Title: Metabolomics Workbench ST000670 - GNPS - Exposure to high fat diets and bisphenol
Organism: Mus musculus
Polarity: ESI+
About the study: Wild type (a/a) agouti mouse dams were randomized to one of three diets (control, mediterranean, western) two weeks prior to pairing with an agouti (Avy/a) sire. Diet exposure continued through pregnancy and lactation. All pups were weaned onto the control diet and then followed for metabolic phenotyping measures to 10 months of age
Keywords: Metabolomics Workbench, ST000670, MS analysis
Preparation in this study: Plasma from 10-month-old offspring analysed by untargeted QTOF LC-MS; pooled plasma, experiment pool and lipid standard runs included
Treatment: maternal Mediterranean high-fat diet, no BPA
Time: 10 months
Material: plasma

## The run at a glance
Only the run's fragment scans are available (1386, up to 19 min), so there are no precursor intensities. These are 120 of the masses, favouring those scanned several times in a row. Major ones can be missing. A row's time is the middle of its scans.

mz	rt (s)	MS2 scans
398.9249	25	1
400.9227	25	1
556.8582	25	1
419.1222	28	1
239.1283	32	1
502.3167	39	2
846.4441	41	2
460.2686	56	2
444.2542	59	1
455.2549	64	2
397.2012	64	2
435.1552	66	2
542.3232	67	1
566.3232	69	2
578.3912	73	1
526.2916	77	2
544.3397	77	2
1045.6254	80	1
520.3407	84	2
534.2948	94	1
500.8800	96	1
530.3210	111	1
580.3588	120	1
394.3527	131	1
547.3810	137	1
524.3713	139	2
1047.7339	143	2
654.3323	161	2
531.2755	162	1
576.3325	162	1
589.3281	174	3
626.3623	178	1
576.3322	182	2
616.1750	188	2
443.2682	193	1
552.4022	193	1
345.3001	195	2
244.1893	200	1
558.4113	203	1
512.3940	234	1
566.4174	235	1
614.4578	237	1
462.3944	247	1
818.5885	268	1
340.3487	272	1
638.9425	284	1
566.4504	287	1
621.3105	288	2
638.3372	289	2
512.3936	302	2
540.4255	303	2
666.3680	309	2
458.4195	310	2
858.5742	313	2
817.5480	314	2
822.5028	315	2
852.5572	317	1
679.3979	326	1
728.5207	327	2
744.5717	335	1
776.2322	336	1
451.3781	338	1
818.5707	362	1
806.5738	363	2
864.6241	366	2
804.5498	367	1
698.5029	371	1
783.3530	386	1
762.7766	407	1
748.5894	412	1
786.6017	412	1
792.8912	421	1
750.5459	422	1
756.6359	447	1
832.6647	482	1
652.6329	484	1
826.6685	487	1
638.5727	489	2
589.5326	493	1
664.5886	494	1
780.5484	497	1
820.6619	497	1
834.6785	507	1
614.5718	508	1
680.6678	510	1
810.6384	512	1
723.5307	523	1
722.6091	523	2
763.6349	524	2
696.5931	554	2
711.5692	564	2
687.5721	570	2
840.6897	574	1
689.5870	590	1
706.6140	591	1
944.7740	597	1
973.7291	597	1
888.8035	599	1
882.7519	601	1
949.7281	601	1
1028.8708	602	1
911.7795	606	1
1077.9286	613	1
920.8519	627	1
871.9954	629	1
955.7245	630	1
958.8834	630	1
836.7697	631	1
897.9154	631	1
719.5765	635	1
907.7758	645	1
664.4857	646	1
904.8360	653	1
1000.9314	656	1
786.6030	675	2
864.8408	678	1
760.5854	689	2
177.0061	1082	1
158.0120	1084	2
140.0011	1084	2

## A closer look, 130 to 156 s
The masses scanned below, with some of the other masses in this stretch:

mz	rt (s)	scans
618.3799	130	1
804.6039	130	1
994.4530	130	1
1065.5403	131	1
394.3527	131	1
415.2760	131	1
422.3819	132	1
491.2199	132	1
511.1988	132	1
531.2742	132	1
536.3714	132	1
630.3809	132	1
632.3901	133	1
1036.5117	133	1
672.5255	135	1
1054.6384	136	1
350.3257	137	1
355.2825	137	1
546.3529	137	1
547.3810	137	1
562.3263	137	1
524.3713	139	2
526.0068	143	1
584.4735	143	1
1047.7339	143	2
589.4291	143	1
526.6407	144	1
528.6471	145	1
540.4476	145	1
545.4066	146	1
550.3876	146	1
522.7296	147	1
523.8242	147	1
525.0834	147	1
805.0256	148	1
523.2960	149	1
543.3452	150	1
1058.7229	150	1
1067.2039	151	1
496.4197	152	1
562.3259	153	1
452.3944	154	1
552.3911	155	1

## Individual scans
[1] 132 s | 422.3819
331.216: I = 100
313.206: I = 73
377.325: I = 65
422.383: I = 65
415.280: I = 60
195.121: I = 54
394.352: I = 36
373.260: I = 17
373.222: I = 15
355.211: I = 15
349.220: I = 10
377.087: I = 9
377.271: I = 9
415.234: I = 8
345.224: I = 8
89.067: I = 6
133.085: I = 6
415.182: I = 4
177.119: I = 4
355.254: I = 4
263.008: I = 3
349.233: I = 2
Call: Mass differences fit C2H4 to 394.352, C2H7N to 377.325. No formula scored well. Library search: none.

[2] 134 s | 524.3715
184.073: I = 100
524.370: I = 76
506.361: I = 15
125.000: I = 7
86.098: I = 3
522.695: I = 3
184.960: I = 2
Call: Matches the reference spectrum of LPC 18:0: C26H54NO7P, ion [M+H]+. (lysophosphatidylcholine).
Fragment ions: 86.098: C5H12N+; 184.073: C5H15NO4P+; 506.361: C26H53NO6P+ (loss of H2O); 524.370: C26H55NO7P+ precursor

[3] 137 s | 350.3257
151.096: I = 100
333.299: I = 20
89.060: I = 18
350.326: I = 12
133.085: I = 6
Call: Tentatively 2-[2-(2-tridecoxyethoxy)ethoxy]ethanol, CCCCCCCCCCCCCOCCOCCOCCO or a related isomer (C19H40O4, [M+NH4]+). (p = 0.51). Class: Organooxygen compounds.
Fragment ions: 151.096: C6H15O4+ (loss of C13H29N); 333.299: C19H41O4+ (loss of NH3); 350.326: C19H44NO4+ precursor

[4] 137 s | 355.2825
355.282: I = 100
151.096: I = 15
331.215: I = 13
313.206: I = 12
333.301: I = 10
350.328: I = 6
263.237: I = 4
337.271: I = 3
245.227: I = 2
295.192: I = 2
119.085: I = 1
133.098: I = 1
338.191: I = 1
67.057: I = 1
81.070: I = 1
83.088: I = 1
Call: Elutes with scan 3, and the two masses fit one molecule, C19H40O4, as [M+NH4]+ there and [M+Na]+ here. That would make the ion C19H40NaO4+.

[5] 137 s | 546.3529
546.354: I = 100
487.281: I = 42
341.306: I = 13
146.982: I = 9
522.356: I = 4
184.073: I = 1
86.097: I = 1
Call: Appears at about the same time as scan 2, and together they fit one molecule, C26H54NO7P, as [M+H]+ there and [M+Na]+ here. Probably LPC 18:0, C26H54NO7P, as [M+Na]+. (p = 0.74).
Fragment ions: 146.982: C2H5NaO4P+; 341.306: C21H41O3+; 487.281: C23H45NaO7P+ (loss of C3H9N); 546.354: C26H54NNaO7P+ precursor

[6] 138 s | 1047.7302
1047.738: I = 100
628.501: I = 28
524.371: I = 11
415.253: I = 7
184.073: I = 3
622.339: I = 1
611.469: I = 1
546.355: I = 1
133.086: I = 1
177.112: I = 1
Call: Elutes with scan 2, and together they fit one molecule, C26H54NO7P, as [M+H]+ there and [2M+H]+ here. The ion is then C52H109N2O14P2+.
Fragment ions: 184.073: C5H15NO4P+; 1047.738: C52H109N2O14P2+ precursor

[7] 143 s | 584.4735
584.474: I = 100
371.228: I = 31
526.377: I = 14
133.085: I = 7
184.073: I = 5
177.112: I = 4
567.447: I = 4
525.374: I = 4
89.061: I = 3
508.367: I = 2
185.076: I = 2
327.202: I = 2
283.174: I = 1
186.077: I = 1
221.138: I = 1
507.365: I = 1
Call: Tentatively CCCCCCCCCCCCCCOCCOCCOCCOCCOCCOCCOCCOCCO or a related isomer (C30H62O9, [M+NH4]+). (p = 0.51). Class: Organooxygen compounds.
Ranked candidates for C30H62O9 [M+NH4]+: CCCCCCCCCCCCCCOCCOCCOCCOCCOCCOCCOCCOCCO, p=39%; CCCCCCCCCCCCC(C)OCCOCCOCCOCCOCCOCCOCCOCCO (in silico), p=5%; something else, p=56%
Fragment ions: 89.061: C4H9O2+; 133.085: C6H13O3+; 177.112: C8H17O4+; 327.202: C14H31O8+; 371.228: C16H35O9+; 567.447: C30H63O9+ (loss of NH3); 584.474: C30H66NO9+ precursor

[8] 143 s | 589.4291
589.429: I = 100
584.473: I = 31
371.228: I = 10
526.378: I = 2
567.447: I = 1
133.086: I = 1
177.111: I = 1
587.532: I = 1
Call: Elutes with scan 7, and the two masses fit one molecule, C30H62O9, as [M+NH4]+ there and [M+Na]+ here. That would make the ion C30H62NaO9+.

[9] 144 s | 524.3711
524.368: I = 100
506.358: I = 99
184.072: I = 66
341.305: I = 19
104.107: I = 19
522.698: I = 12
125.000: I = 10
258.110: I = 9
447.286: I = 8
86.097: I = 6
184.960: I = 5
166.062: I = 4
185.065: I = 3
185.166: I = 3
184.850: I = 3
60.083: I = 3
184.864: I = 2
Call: Fragments are those of a lysophosphatidylcholine. Mass fits LPC 18:0, C26H54NO7P, as [M+H]+.
Fragment ions: 86.097: C5H12N+; 104.107: C5H14NO+; 125.000: C2H6O4P+; 166.062: C5H13NO3P+; 184.072: C5H15NO4P+; 258.110: C8H21NO6P+; 341.305: C21H41O3+ (loss of C5H14NO4P); 447.286: C23H44O6P+; 506.358: C26H53NO6P+ (loss of H2O); 524.368: C26H55NO7P+ precursor

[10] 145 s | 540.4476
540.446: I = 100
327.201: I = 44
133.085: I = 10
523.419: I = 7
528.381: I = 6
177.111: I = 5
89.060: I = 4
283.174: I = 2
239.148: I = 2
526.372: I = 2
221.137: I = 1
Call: C28H62NO8+; most likely C28H58O8 as [M+NH4]+. No structure assigned. (p = 0.87).
Ranked candidates for C28H58O8 [M+NH4]+: CCCCCCCCCCCCCCOCCOCCOCCOCCOCCOCCOCCO, p=26%; CCCCCCCCCCCCC(C)OCCOCCOCCOCCOCCOCCOCCO (in silico), p=6%; something else, p=68%
Fragment ions: 283.174: C12H27O7+; 327.201: C14H31O8+; 523.419: C28H59O8+ (loss of NH3); 540.446: C28H62NO8+ precursor

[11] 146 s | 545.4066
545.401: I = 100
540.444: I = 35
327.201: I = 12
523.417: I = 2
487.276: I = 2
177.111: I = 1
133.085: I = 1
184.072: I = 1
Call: Elutes with scan 10, and the two masses fit one molecule, C28H58O8, as [M+NH4]+ there and [M+Na]+ here. That would make the ion C28H58NaO8+.

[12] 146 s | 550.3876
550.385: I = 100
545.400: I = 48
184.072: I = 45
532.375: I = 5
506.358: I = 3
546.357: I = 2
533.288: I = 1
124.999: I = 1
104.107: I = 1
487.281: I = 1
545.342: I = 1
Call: Lipid: LPC 20:1 (C28H56NO7P, [M+H]+).
Fragment ions: 184.072: C5H15NO4P+; 506.358: C26H53NO6P+ (loss of C2H4O); 532.375: C28H55NO6P+ (loss of H2O); 550.385: C28H57NO7P+ precursor

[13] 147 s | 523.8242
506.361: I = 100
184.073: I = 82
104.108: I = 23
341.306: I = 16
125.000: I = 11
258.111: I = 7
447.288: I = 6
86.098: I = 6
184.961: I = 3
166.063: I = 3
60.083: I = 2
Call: By mass alone: 104.108 C5H14NO+, 86.098 C5H12N+. Possible markers: 104.108 (choline). No formula scored well. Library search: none.

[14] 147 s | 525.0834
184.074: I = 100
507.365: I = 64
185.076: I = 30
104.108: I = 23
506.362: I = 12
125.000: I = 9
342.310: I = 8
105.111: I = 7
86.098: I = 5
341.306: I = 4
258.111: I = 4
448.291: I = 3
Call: By mass alone: 104.108 C5H14NO+, 86.098 C5H12N+. Possible markers: 104.108 (choline). No formula scored well. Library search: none.

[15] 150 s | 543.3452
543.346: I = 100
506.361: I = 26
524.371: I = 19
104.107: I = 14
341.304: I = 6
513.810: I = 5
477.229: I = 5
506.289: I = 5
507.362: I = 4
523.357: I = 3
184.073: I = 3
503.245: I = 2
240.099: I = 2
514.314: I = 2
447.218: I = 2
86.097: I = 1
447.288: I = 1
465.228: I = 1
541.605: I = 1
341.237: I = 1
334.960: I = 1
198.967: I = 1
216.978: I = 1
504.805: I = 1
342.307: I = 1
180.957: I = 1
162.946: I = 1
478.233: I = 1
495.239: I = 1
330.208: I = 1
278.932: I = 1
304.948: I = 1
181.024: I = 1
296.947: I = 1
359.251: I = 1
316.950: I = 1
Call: Tentative composition C27H53NaO7P+. Another ion of the same compound would help confirm this.

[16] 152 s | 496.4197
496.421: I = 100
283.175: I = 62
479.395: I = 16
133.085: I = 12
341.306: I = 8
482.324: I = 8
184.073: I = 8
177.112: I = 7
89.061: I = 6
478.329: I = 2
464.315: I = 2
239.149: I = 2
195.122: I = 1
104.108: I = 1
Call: C26H58NO7+; most likely C26H54O7 as [M+NH4]+. No structure assigned. (p = 0.97). Class: Organooxygen compounds.
Fragment ions: 283.175: C12H27O7+; 479.395: C26H55O7+ (loss of NH3); 496.421: C26H58NO7+ precursor

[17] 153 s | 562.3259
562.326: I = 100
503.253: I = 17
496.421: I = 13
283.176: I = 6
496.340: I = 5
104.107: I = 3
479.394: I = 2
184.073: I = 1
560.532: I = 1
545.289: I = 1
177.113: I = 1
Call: Tentative composition C26H54KNO7P+. A better scan would help confirm this. (p = 0.73).
Fragment ions: 104.107: C5H14NO+; 503.253: C23H45KO7P+ (loss of C3H9N); 562.326: C26H54KNO7P+ precursor

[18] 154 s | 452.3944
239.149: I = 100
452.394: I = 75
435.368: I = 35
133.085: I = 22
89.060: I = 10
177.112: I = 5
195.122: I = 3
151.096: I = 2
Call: C24H54NO6+; most likely C24H50O6 as [M+NH4]+. No structure assigned. (p = 0.98). Class: Organooxygen compounds.
Ranked candidates for C24H50O6 [M+NH4]+: CCCCCCCCCCCCCCOCCOCCOCCOCCOCCO, p=43%; CCCCCCCCCCCCC(C)OCCOCCOCCOCCOCCO (in silico), p=5%; something else, p=52%
Fragment ions: 239.149: C10H23O6+; 435.368: C24H51O6+ (loss of NH3); 452.394: C24H54NO6+ precursor

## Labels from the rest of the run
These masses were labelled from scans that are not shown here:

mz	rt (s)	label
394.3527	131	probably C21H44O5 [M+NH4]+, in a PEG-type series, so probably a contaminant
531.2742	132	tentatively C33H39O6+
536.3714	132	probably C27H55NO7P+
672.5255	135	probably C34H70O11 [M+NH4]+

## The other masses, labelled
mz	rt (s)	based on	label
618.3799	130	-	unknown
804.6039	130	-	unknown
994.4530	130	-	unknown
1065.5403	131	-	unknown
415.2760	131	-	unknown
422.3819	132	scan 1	unknown
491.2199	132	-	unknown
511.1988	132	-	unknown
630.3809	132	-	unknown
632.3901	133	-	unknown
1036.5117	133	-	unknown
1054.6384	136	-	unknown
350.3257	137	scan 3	tentatively 2-[2-(2-tridecoxyethoxy)ethoxy]ethanol or an isomer, C19H40O4 [M+NH4]+, usually a lab contaminant
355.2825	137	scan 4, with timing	probably [M+Na]+ of the molecule that gives 350.3257 (tentatively 2-[2-(2-tridecoxyethoxy)ethoxy]ethanol or an isomer), usually a lab contaminant
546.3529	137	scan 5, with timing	probably [M+Na]+ of the molecule that gives 524.3713 (putatively LPC 18:0)
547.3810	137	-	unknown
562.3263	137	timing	probably [M+K]+ of the molecule that gives 524.3713 (putatively LPC 18:0)
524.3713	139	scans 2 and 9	putatively LPC 18:0, C26H54NO7P [M+H]+
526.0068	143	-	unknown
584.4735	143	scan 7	tentatively CCCCCCCCCCCCCCOCCOCCOCCOCCOCCOCCOCCOCCO or an isomer, C30H62O9 [M+NH4]+, usually a lab contaminant
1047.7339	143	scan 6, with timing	probably [2M+H]+ of the molecule that gives 524.3713 (putatively LPC 18:0)
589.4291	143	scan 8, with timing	probably [M+Na]+ of the molecule that gives 584.4735 (tentatively CCCCCCCCCCCCCCOCCOCCOCCOCCOCCOCCOCCOCCO or an isomer), usually a lab contaminant
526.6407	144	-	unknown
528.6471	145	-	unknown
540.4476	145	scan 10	probably C28H58O8 [M+NH4]+, in a PEG-type series, so probably a contaminant
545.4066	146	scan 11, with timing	probably [M+Na]+ of the molecule that gives 540.4476 (C28H58O8), in a PEG-type series, so probably a contaminant
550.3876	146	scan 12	LPC 20:1, C28H56NO7P [M+H]+
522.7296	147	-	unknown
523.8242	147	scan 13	unknown
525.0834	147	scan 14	unknown
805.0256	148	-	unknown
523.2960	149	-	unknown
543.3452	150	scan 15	tentatively C27H53NaO7P+
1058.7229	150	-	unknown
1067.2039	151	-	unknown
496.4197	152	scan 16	probably C26H54O7 [M+NH4]+, in a PEG-type series, so probably a contaminant
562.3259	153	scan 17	tentatively C26H54KNO7P+
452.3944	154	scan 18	probably C24H50O6 [M+NH4]+, in a PEG-type series, so probably a contaminant
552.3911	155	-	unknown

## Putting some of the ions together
- At 137 s, 2 masses probably come from one molecule, tentatively 2-[2-(2-tridecoxyethoxy)ethoxy]ethanol or an isomer (C19H40O4), usually a lab contaminant: 350.3257 [M+NH4]+ and 355.2825 [M+Na]+.
- At 139 s, 4 masses probably come from one molecule, putatively LPC 18:0 (C26H54NO7P): 524.3713 [M+H]+, 546.3529 [M+Na]+, 562.3263 [M+K]+ and 1047.7339 [2M+H]+.
- At 143 s, 2 masses probably come from one molecule, tentatively CCCCCCCCCCCCCCOCCOCCOCCOCCOCCOCCOCCOCCO or an isomer (C30H62O9), usually a lab contaminant: 584.4735 [M+NH4]+ and 589.4291 [M+Na]+.
- At 145 s, 2 masses probably come from one molecule, C28H58O8, in a PEG-type series, so probably a contaminant: 540.4476 [M+NH4]+ and 545.4066 [M+Na]+.